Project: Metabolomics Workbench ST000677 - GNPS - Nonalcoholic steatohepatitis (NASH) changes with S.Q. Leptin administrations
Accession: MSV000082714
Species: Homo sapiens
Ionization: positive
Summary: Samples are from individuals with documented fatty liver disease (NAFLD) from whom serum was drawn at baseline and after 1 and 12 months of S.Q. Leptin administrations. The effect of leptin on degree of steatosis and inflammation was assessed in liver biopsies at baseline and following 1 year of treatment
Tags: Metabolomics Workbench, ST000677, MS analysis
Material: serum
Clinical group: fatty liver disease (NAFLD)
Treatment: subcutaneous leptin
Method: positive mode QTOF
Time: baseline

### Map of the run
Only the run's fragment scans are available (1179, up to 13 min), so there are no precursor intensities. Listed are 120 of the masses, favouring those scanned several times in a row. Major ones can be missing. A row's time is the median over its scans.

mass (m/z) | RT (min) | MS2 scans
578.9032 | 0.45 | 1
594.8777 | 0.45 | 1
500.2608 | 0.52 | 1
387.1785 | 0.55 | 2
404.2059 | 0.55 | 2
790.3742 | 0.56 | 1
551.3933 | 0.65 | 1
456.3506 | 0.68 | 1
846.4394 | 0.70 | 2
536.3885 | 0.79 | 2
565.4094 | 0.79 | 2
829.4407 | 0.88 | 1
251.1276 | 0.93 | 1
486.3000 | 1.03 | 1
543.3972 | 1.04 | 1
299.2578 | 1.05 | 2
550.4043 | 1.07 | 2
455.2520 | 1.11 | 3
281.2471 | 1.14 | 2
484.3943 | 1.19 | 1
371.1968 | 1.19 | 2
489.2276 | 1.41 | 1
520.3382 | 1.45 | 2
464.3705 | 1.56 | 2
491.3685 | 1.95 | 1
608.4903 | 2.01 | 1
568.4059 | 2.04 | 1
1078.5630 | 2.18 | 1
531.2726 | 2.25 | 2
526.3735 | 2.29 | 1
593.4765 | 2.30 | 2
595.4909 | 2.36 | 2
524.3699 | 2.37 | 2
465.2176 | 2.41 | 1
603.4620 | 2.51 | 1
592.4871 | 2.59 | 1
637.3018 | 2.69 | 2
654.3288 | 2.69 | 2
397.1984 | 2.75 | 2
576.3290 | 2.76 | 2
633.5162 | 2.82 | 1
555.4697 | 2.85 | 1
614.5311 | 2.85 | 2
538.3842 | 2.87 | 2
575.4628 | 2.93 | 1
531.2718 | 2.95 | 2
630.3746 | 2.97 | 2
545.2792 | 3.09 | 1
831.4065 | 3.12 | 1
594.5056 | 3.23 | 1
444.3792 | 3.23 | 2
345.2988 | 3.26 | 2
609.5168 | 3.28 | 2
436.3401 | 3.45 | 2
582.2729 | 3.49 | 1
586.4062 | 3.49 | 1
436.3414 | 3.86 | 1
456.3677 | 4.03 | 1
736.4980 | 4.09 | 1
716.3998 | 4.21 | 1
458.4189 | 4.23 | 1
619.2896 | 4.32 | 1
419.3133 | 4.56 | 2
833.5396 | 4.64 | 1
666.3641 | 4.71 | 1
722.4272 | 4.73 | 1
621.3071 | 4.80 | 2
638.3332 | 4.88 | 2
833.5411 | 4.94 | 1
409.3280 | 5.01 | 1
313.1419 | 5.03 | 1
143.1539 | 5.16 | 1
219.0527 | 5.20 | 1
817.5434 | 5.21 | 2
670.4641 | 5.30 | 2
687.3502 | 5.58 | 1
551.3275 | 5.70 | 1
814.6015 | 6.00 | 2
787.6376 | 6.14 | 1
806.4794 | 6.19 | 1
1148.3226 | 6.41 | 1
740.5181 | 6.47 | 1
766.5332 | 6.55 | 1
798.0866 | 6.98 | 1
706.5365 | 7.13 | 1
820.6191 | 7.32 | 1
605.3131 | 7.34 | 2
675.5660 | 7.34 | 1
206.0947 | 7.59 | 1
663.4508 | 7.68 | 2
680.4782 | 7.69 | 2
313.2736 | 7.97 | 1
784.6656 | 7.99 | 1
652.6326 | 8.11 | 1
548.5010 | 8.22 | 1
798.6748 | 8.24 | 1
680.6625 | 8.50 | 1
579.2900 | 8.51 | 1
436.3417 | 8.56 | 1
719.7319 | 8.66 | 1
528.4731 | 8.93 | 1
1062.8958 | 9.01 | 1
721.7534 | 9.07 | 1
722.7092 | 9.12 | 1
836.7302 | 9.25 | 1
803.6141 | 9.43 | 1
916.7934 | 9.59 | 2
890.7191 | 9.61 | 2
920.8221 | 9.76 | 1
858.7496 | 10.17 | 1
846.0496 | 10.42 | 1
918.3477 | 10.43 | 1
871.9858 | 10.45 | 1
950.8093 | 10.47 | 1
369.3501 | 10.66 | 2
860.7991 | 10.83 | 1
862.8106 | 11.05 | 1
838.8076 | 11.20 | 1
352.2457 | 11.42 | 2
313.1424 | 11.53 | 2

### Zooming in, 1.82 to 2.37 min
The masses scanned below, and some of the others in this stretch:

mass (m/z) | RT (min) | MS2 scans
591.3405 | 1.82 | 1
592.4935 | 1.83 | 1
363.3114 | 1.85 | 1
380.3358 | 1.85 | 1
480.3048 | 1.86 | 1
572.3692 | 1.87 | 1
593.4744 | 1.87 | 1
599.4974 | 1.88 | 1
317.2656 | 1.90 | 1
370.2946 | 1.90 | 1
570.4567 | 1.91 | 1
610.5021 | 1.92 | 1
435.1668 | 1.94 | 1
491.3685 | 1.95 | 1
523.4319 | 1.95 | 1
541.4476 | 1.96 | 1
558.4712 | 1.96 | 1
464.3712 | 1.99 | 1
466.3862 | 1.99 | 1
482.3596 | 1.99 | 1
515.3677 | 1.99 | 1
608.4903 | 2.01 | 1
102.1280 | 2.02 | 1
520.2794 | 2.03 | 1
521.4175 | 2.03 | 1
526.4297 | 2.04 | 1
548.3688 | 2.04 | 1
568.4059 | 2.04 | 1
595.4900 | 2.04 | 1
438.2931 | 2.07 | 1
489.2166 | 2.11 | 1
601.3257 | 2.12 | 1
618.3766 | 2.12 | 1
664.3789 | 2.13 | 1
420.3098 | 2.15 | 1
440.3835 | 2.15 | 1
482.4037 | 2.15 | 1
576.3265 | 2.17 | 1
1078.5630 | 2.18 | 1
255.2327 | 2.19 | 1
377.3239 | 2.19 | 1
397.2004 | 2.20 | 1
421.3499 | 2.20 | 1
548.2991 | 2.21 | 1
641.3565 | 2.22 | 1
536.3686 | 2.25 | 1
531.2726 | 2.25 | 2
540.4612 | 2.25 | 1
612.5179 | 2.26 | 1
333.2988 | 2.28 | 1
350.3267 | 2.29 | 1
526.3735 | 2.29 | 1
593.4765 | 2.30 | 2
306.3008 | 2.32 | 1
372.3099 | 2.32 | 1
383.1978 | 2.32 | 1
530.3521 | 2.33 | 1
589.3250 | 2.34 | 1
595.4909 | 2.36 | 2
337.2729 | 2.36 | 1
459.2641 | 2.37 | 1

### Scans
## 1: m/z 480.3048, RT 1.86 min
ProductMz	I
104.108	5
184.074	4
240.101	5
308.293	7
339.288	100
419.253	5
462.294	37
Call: Fragments are those of a lysophosphatidylethanolamine. Mass fits LPE 18:1, C23H46NO7P, as [M+H]+.
Peak assignments: 308.293 = C20H38NO+; 339.288 = C21H39O3+; 419.253 = C21H40O6P+; 462.294 = C23H45NO6P+

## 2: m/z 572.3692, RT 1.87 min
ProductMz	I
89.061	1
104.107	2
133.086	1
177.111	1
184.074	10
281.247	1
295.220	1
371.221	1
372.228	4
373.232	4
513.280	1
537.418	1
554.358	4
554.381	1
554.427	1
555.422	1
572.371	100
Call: [M+H]+ of LPC 22:4, C30H54NO7P (rule-based lipid annotation).
Peak assignments: 104.107 = C5H14NO+; 184.074 = C5H15NO4P+; 281.247 = C18H33O2+; 371.221 = C16H36O7P+; 372.228 = C19H35NO4P+; 373.232 = C16H38O7P+; 554.358 = C30H53NO6P+; 572.371 = C30H55NO7P+ (precursor)

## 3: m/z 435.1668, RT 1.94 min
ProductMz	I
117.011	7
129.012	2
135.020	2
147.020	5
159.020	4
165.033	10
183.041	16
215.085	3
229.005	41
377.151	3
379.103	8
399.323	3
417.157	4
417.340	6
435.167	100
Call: Likely formula C19H32O7P2 ([M+H]+, ion C19H33O7P2+).
Peak assignments: 135.020 = C4H8O3P+; 147.020 = C5H8O3P+; 159.020 = C6H8O3P+; 417.157 = C19H31O6P2+; 435.167 = C19H33O7P2+ (precursor)
Candidates for C19H32O7P2 [M+H]+, with the chance of each: CC(C)(C)c1ccc(OP2OCC(CO)(COP(O)O)CO2)c(C(C)(C)C)c1 (in silico) 0.20; something else 0.80

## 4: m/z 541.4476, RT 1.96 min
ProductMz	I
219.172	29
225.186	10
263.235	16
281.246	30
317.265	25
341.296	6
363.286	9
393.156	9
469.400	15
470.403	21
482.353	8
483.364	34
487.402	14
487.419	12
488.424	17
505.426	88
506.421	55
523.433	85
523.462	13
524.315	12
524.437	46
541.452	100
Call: Ion formula probably C32H61O6+. Another ion of the same compound would help confirm this.
Peak assignments: 225.186 = C14H25O2+; 263.235 = C18H31O+; 281.246 = C18H33O2+; 483.364 = C28H51O6+; 487.402 = C28H55O6+; 505.426 = C32H57O4+; 523.433 = C32H59O5+; 541.452 = C32H61O6+ (precursor)

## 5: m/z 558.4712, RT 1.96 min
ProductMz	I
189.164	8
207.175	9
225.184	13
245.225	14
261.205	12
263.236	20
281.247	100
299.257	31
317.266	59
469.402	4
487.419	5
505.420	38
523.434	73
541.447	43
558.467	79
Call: Ion formula probably C32H64NO6+.
Peak assignments: 189.164 = C14H21+; 207.175 = C14H23O+; 225.184 = C14H25O2+; 245.225 = C18H29+; 261.205 = C14H29O4+; 263.236 = C18H31O+; 281.247 = C18H33O2+; 299.257 = C18H35O3+; 317.266 = C18H37O4+; 469.402 = C32H53O2+; 523.434 = C32H59O5+; 541.447 = C32H61O6+; 558.467 = C32H64NO6+ (precursor)

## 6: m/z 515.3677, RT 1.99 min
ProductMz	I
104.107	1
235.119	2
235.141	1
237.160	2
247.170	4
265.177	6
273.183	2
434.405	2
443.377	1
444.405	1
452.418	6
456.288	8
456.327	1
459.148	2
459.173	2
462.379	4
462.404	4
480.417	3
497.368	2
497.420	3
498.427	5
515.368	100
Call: Fragments with one fitting formula: 104.107 C5H14NO+.

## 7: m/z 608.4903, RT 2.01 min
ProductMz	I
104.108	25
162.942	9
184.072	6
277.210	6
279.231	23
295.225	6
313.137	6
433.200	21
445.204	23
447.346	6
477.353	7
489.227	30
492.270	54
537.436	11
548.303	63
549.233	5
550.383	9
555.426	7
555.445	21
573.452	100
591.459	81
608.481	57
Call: Ion formula C36H66NO6+; adduct and structure open.
Peak assignments: 279.231 = C18H31O2+; 295.225 = C18H31O3+; 447.346 = C28H47O4+; 477.353 = C29H49O5+; 555.445 = C36H59O4+; 573.452 = C36H61O5+; 591.459 = C36H63O6+; 608.481 = C36H66NO6+ (precursor)

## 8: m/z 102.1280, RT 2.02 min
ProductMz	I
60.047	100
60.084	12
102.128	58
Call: Ion formula probably C6H16N+.

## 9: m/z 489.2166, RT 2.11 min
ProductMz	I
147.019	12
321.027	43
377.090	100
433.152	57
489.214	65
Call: Ion formula probably C23H39O7P2+. Another ion of the same compound would help confirm this.
Peak assignments: 147.019 = C5H8O3P+; 321.027 = C11H15O7P2+; 377.090 = C15H23O7P2+; 433.152 = C19H31O7P2+; 489.214 = C23H39O7P2+ (precursor)

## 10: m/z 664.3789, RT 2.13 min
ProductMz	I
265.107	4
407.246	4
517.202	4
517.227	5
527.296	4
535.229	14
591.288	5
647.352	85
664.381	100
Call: Formula candidates: C34H54N3O10+ 0.10. Mass differences fit NH3 to 647.352.

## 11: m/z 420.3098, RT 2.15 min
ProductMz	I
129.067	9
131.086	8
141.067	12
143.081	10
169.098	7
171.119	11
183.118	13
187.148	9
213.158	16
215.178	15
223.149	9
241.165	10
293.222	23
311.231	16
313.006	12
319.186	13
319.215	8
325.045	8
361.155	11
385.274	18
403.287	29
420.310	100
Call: Ion formula probably C25H42NO4+.

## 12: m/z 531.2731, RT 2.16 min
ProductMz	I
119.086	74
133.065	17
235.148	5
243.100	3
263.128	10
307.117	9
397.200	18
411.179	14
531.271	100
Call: Ion formula probably C33H39O6+. Another ion of the same compound would help confirm this.
Peak assignments: 119.086 = C9H11+; 133.065 = C9H9O+; 235.148 = C18H19+; 243.100 = C15H15O3+; 263.128 = C15H19O4+; 307.117 = C16H19O6+; 397.200 = C24H29O5+; 411.179 = C24H27O6+; 531.271 = C33H39O6+ (precursor)

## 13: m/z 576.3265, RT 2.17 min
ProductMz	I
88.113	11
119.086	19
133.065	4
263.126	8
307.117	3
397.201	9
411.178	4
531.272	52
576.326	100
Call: Formula candidates: C28H51NO9P+ 0.24. Mass differences fit C2H7N to 531.272. Fragments with one fitting formula: 119.086 C9H11+, 88.113 C5H14N+.

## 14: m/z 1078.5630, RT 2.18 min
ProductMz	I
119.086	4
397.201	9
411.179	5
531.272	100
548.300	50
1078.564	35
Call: Ion formula probably C66H80NO12+. Another ion of the same compound would help confirm this. Some main peaks are unassigned, so the spectrum may be mixed.

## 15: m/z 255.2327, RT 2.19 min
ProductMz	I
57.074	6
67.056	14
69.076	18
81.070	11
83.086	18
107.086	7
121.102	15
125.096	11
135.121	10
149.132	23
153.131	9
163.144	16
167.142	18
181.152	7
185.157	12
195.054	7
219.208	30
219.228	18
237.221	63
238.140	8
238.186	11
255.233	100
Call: Ion formula probably C16H31O2+. This scan alone may not settle the call.

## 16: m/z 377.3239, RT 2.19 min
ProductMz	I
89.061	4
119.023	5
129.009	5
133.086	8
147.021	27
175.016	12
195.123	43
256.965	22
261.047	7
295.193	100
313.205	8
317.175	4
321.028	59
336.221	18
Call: Ion formula probably C21H45O5+. This scan alone may not settle the call.

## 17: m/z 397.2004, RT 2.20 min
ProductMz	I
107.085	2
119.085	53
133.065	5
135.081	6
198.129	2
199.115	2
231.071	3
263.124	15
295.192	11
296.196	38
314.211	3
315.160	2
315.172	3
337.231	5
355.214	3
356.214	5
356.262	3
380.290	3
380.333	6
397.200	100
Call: Ion formula probably C24H29O5+.

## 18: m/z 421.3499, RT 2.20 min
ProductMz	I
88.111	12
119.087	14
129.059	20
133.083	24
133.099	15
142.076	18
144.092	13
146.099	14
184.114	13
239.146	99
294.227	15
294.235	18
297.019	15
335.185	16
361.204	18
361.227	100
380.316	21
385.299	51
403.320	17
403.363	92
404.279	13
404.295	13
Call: Ion formula C23H49O6+; adduct and structure open. This scan alone may not settle the call.

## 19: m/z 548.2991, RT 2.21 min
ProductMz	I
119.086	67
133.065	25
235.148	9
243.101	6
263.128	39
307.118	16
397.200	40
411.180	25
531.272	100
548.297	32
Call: Likely formula C33H38O6 ([M+NH4]+, ion C33H42NO6+).
Peak assignments: 119.086 = C9H11+; 133.065 = C9H9O+; 235.148 = C18H19+; 243.101 = C15H15O3+; 263.128 = C15H19O4+; 307.118 = C16H19O6+; 397.200 = C24H29O5+; 411.180 = C24H27O6+; 531.272 = C33H39O6+; 548.297 = C33H42NO6+ (precursor)

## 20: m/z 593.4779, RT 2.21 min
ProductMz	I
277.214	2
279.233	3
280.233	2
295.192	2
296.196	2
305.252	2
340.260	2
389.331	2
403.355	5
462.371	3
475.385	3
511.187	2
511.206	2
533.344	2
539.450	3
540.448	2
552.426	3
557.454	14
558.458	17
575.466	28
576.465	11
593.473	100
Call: Ion formula C36H65O6+; adduct and structure open. This scan alone may not settle the call.
Peak assignments: 277.214 = C18H29O2+; 279.233 = C18H31O2+; 295.192 = C17H27O4+; 403.355 = C27H47O2+; 557.454 = C36H61O4+; 575.466 = C36H63O5+; 593.473 = C36H65O6+ (precursor)

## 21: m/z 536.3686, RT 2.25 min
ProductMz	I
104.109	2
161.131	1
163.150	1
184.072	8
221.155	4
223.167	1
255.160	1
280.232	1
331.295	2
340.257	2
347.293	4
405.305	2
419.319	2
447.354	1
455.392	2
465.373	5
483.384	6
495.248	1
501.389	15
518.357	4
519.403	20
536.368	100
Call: Ion formula C27H55NO7P+; adduct and structure open.

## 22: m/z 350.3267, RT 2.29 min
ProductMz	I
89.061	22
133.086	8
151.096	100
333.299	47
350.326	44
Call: [M+NH4]+ of C19H40O4; a weak lead is 2-[2-(2-tridecoxyethoxy)ethoxy]ethanol, CCCCCCCCCCCCCOCCOCCOCCO or something close to it. Class: Organooxygen compounds.
Peak assignments: 151.096 = C6H15O4+; 333.299 = C19H41O4+; 350.326 = C19H44NO4+ (precursor)

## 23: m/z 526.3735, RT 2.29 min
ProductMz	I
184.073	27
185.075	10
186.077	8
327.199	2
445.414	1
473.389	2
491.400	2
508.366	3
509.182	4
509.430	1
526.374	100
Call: Ion formula probably C26H55NO7P+. The selected precursor is its M+2 isotope peak.

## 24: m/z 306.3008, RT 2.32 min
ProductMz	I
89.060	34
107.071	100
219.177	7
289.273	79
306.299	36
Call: Likely formula C17H36O3 ([M+NH4]+, ion C17H40NO3+).
Peak assignments: 107.071 = C4H11O3+; 289.273 = C17H37O3+; 306.299 = C17H40NO3+ (precursor)
Candidates for C17H36O3 [M+NH4]+, with the chance of each: 2-(2-tridecoxyethoxy)ethanol, CCCCCCCCCCCCCOCCOCCO 0.44; 2-[2-(11-methyldodecoxy)ethoxy]ethanol, CC(C)CCCCCCCCCCOCCOCCO 0.03; something else 0.53

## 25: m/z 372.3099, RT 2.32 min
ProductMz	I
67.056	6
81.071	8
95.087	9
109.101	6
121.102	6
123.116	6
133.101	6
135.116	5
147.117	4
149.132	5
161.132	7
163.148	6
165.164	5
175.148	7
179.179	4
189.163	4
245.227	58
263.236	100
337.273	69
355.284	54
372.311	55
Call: [M+NH4]+ of MG 18:2, C21H38O4.
Peak assignments: 81.071 = C6H9+; 95.087 = C7H11+; 109.101 = C8H13+; 121.102 = C9H13+; 123.116 = C9H15+; 133.101 = C10H13+; 135.116 = C10H15+; 147.117 = C11H15+; 149.132 = C11H17+; 161.132 = C12H17+; 163.148 = C12H19+; 165.164 = C12H21+; 175.148 = C13H19+; 179.179 = C13H23+; 189.163 = C14H21+; 245.227 = C18H29+; 263.236 = C18H31O+; 337.273 = C21H37O3+; 355.284 = C21H39O4+; 372.311 = C21H42NO4+ (precursor)

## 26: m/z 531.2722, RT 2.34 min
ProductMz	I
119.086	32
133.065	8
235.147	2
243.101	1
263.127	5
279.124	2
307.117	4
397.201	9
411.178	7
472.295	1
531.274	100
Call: Elutes with scan 19, and the two masses fit one molecule, C33H38O6, as [M+NH4]+ there and [M+H]+ here. That would make the ion C33H39O6+.
Peak assignments: 119.086 = C9H11+; 133.065 = C9H9O+; 235.147 = C18H19+; 243.101 = C15H15O3+; 263.127 = C15H19O4+; 279.124 = C15H19O5+; 307.117 = C16H19O6+; 397.201 = C24H29O5+; 411.178 = C24H27O6+; 531.274 = C33H39O6+ (precursor)

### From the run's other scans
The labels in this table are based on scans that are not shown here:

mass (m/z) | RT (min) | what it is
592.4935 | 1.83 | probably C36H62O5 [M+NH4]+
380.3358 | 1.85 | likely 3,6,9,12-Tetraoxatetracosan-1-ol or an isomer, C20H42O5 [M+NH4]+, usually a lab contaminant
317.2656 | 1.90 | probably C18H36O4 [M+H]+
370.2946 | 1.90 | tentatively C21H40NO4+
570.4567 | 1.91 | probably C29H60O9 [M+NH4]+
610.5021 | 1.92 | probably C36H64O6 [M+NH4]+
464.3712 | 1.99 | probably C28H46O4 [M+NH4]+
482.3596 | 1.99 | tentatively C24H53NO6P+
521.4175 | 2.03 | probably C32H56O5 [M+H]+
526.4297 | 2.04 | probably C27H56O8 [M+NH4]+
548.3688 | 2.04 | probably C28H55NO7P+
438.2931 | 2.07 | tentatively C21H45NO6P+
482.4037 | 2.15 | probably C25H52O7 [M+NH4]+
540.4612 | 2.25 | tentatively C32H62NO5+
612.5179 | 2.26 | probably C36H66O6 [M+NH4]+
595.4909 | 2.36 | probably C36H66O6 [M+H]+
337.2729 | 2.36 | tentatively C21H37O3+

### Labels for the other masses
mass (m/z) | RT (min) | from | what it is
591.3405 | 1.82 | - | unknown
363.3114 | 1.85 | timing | probably [M+H]+ of the molecule that gives 380.3358 (likely 3,6,9,12-Tetraoxatetracosan-1-ol or an isomer), usually a lab contaminant
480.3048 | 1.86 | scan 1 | LPE 18:1, C23H46NO7P [M+H]+
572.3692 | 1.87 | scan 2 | LPC 22:4, C30H54NO7P [M+H]+
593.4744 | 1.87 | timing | probably [M+H]+ of the molecule that gives 610.5021 (C36H64O6)
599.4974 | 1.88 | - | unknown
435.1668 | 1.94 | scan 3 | probably C19H32O7P2 [M+H]+
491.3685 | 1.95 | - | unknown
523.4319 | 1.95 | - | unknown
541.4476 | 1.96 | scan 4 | tentatively C32H61O6+
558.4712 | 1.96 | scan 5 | tentatively C32H64NO6+
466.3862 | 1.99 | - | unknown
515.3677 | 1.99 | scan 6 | unknown
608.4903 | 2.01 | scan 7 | C36H66NO6+
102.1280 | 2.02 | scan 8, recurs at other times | tentatively C6H16N+ (perhaps background, or a peak's tail)
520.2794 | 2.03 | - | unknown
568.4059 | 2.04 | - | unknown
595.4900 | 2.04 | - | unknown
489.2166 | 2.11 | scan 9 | tentatively C23H39O7P2+
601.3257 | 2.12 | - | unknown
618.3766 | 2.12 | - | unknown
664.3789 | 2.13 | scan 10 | unknown
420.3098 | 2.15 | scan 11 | tentatively C25H42NO4+
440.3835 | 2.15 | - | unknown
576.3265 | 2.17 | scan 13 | unknown
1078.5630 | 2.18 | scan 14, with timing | probably [2M+NH4]+ of the molecule that gives 548.2991 (C33H38O6)
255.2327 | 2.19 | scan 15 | tentatively C16H31O2+
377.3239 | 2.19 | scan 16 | tentatively C21H45O5+
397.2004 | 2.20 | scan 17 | tentatively C24H29O5+
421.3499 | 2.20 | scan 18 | probably C23H49O6+
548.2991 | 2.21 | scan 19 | probably C33H38O6 [M+NH4]+
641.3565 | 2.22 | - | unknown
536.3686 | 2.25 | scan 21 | probably C27H55NO7P+
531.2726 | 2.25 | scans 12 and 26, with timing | probably [M+H]+ of the molecule that gives 548.2991 (C33H38O6)
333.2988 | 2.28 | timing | probably [M+H]+ of the molecule that gives 350.3267 (tentatively 2-[2-(2-tridecoxyethoxy)ethoxy]ethanol or an isomer), usually a lab contaminant
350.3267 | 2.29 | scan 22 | tentatively 2-[2-(2-tridecoxyethoxy)ethoxy]ethanol or an isomer, C19H40O4 [M+NH4]+, usually a lab contaminant
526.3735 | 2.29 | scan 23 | perhaps an isotope peak of C26H55NO7P+
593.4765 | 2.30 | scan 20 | probably C36H65O6+
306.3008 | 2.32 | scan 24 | probably C17H36O3 [M+NH4]+
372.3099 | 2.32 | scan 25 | MG 18:2, C21H38O4 [M+NH4]+
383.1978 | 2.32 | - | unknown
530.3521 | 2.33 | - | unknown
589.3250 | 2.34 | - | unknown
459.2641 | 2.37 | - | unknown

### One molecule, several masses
- At 1.85 min, 2 masses probably come from one molecule, likely 3,6,9,12-Tetraoxatetracosan-1-ol or an isomer (C20H42O5), usually a lab contaminant: 380.3358 [M+NH4]+ and 363.3114 [M+H]+.
- At 1.92 min, 2 masses probably come from one molecule, C36H64O6: 610.5021 [M+NH4]+ and 593.4744 [M+H]+.
- At 2.21 min, 3 masses probably come from one molecule, C33H38O6: 548.2991 [M+NH4]+, 531.2726 [M+H]+ and 1078.5630 [2M+NH4]+.
- At 2.29 min, 2 masses probably come from one molecule, tentatively 2-[2-(2-tridecoxyethoxy)ethoxy]ethanol or an isomer (C19H40O4), usually a lab contaminant: 350.3267 [M+NH4]+ and 333.2988 [M+H]+.